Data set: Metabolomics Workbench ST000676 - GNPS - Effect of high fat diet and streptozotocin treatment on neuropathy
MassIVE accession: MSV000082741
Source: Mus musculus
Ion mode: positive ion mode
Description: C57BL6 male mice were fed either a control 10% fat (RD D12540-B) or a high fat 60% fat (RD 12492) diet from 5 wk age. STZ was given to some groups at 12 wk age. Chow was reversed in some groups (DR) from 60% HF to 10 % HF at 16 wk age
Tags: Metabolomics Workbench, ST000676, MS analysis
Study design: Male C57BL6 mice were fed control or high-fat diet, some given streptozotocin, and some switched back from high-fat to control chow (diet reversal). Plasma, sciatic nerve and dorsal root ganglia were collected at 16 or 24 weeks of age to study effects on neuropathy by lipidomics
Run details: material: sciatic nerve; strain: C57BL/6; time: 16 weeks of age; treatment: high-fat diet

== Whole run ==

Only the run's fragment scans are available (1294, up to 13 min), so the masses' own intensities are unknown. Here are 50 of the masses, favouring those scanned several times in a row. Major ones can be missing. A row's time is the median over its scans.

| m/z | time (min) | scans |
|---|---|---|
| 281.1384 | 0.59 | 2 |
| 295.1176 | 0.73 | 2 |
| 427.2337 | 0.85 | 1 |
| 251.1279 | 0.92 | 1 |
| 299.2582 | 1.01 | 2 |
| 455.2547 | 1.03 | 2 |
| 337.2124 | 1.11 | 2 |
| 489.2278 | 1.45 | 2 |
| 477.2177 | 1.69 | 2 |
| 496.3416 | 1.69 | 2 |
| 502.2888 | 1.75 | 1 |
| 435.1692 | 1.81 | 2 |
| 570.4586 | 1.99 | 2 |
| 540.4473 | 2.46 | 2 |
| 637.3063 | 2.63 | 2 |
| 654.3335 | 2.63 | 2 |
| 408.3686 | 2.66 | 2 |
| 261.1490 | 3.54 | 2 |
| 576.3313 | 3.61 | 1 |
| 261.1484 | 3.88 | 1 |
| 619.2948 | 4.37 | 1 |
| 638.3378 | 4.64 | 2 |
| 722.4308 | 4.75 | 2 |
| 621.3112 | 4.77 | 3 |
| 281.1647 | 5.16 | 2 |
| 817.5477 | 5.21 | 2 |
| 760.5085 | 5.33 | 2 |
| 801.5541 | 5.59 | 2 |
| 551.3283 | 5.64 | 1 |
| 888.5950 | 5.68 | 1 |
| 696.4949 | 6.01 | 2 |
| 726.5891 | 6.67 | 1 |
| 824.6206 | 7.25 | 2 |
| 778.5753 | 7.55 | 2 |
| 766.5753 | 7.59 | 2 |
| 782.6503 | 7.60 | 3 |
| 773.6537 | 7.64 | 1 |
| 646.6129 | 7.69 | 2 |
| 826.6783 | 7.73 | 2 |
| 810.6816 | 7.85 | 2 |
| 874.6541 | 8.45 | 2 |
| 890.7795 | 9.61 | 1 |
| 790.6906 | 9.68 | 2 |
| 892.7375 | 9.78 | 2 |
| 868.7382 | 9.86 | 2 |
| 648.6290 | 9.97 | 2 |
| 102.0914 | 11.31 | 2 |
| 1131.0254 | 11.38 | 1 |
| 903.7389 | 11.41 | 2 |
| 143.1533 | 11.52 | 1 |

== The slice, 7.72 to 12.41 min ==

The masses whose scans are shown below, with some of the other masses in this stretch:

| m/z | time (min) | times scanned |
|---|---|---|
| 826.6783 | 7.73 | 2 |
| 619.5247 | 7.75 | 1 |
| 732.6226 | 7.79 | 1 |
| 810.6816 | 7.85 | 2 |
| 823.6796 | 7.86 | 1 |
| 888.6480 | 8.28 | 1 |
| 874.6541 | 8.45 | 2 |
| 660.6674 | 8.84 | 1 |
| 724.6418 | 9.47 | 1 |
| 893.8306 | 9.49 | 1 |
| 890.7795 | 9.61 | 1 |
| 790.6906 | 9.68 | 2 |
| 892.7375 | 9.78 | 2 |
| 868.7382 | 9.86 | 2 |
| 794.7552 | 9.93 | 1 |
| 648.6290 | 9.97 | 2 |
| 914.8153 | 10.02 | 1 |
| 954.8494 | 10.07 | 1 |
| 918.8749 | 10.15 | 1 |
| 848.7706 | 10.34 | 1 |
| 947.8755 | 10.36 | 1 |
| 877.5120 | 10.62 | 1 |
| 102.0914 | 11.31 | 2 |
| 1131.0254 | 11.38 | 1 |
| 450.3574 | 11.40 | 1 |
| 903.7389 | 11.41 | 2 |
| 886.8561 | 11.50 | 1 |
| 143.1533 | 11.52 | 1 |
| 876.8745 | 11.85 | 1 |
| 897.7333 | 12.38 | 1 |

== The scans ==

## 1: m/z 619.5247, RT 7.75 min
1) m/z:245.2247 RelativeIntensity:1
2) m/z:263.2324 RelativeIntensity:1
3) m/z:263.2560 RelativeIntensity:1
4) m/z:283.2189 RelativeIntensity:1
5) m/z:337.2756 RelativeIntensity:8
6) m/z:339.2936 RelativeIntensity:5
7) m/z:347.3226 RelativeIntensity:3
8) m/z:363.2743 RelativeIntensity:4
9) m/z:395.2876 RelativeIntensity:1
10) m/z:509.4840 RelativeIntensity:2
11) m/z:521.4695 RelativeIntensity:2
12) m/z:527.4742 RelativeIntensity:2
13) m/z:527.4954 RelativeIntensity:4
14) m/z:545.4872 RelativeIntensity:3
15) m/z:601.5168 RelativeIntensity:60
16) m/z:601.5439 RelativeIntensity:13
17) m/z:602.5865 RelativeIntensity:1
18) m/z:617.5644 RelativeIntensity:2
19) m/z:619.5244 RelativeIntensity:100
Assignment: Tentative formulas, best first: C34H71N2O7+, score 0.83. The first would be C34H70N2O7 as [M+H]+. Assuming C34H71N2O7+: peaks explained: 601.5168 C34H69N2O6+, 545.4872 C31H65N2O5+, 363.2743 C19H39O6+.

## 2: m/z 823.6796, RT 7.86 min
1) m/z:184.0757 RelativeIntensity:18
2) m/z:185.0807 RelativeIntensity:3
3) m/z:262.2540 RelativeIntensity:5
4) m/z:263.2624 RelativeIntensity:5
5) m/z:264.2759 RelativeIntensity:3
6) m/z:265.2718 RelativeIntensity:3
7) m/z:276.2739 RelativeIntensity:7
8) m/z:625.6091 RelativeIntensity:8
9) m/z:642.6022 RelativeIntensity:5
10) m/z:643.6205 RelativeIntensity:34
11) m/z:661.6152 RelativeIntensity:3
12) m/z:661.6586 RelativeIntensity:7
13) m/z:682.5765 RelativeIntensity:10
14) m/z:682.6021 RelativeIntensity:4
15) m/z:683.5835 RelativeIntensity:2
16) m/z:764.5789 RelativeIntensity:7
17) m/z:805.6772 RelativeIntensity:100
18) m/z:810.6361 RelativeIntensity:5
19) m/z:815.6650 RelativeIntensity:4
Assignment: Tentative composition C48H91N2O8+. This ion alone may not settle the call.

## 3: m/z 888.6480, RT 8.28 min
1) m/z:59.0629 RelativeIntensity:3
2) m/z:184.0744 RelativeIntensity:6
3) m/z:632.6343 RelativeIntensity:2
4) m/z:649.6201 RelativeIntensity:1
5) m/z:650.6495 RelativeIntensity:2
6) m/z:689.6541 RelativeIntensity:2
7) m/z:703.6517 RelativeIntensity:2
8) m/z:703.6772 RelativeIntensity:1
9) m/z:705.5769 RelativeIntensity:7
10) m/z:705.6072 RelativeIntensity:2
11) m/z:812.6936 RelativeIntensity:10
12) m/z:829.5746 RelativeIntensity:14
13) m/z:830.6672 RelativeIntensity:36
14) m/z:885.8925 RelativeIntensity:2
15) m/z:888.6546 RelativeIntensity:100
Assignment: Tentative composition C52H91NO8P+.

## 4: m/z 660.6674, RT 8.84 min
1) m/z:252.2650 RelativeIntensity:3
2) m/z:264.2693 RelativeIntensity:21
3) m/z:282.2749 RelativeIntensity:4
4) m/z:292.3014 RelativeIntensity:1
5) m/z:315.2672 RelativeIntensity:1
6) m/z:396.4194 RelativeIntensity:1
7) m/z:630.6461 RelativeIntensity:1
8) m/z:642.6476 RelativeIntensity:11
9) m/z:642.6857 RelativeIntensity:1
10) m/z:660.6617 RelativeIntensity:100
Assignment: The ion is C44H86NO2+. Class: Sphingolipids. This scan alone may not settle the call.
Peak assignments:
- m/z 660.6617 C44H86NO2+ precursor
- m/z 396.4194 C26H54NO+
- m/z 264.2693 C18H34N+

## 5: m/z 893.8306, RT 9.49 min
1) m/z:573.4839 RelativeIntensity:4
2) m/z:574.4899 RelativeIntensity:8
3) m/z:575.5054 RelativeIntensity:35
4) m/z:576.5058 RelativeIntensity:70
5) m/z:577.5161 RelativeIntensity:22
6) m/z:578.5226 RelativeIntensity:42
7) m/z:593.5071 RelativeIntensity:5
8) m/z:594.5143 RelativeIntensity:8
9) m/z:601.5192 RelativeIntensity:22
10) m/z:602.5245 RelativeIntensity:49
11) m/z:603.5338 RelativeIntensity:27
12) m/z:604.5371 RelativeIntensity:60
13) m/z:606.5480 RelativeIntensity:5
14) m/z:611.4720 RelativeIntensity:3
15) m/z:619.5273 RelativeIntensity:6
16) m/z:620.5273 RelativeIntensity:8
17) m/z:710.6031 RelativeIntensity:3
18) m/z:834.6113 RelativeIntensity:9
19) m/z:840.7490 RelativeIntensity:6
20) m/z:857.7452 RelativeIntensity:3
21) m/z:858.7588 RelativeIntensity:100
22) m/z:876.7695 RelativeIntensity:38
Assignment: Tentative composition C55H109N2O6+. This ion alone may not settle the call.

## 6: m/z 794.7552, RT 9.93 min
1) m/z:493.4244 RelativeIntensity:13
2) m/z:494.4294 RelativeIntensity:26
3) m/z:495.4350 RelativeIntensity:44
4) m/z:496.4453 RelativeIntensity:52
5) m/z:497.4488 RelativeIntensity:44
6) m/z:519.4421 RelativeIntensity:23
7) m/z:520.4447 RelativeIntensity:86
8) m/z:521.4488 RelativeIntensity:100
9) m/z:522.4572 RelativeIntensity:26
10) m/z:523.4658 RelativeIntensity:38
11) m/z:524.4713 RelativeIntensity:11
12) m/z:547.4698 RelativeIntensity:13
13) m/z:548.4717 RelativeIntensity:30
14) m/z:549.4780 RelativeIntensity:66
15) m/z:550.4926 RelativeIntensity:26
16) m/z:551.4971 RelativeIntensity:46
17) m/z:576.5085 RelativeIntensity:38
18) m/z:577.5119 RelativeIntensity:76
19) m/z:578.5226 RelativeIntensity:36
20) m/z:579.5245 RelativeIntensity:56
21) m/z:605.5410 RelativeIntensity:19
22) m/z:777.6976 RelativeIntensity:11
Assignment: Tentative composition C50H100NO5+.

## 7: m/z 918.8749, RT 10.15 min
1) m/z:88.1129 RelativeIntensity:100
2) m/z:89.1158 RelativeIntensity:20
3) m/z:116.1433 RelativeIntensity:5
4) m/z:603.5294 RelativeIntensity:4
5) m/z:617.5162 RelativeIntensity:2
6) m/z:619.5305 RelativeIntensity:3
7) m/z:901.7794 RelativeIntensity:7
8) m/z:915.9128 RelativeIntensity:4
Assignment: Tentative composition C59H114NO5+. The selected precursor is its M+2 isotope peak.

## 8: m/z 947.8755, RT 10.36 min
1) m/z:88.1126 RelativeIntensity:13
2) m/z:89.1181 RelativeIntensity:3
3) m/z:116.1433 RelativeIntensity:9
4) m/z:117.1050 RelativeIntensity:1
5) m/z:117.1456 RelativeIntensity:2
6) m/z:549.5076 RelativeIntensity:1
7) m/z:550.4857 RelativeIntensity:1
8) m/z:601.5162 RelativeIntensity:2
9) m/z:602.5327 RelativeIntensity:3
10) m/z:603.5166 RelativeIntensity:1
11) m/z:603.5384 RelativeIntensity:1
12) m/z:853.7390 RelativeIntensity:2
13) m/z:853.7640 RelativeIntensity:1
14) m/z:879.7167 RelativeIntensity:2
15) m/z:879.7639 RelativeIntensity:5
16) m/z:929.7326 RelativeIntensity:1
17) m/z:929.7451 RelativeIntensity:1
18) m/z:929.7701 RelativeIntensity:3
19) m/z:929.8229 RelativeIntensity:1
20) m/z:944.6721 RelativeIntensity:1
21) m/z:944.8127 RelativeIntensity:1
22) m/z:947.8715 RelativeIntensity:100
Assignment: Tentative composition C59H115N2O6+. This ion alone may not settle the call.
Peak assignments:
- m/z 947.8715 C59H115N2O6+ precursor
- m/z 602.5327 C35H72NO6+
- m/z 601.5162 C34H69N2O6+
- m/z 550.4857 C34H64NO4+
- m/z 116.1433 C7H18N+
- m/z 88.1126 C5H14N+

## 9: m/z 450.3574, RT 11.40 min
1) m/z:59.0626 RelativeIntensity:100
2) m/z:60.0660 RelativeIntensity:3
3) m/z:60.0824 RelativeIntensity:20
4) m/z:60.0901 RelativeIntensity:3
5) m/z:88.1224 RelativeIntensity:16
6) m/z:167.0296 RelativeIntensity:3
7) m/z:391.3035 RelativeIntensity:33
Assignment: Tentative composition C27H48NO4+.

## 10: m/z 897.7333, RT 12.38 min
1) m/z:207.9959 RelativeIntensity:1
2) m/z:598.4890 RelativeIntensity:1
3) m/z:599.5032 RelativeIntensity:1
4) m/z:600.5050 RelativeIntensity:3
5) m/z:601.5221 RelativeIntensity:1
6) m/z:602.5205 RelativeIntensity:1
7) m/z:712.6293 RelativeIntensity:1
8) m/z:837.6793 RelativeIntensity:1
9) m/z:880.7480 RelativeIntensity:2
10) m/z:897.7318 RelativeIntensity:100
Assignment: Tentative composition C55H102KO6+. This ion alone may not settle the call.

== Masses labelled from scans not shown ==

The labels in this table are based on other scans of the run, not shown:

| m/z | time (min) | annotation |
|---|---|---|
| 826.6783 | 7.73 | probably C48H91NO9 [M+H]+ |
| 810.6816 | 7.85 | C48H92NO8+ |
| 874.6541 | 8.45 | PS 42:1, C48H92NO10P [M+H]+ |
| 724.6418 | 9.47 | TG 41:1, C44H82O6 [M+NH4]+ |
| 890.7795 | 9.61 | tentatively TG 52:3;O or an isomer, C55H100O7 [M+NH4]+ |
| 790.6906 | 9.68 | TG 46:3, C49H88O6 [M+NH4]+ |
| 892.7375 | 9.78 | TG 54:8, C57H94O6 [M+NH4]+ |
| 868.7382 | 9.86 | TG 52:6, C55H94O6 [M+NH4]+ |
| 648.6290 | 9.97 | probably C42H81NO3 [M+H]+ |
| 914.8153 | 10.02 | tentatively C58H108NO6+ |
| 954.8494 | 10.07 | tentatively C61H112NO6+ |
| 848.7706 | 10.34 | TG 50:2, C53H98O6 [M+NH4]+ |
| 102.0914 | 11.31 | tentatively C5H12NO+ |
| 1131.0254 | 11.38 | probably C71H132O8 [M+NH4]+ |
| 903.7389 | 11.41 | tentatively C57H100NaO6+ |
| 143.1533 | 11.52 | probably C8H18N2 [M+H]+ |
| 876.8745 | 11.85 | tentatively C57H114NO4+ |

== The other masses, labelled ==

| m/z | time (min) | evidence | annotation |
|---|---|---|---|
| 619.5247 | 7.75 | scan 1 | unassigned |
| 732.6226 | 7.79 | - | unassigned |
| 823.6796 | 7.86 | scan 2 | tentatively C48H91N2O8+ |
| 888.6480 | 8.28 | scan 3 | tentatively C52H91NO8P+ |
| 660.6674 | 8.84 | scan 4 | probably C44H86NO2+ |
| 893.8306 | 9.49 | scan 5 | tentatively C55H109N2O6+ |
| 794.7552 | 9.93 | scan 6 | tentatively C50H100NO5+ |
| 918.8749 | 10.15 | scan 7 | perhaps an isotope peak of C59H114NO5+ |
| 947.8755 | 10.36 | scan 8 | tentatively C59H115N2O6+ |
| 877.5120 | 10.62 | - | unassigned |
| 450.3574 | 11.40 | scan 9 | tentatively C27H48NO4+ |
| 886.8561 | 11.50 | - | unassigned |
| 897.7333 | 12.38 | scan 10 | tentatively C55H102KO6+ |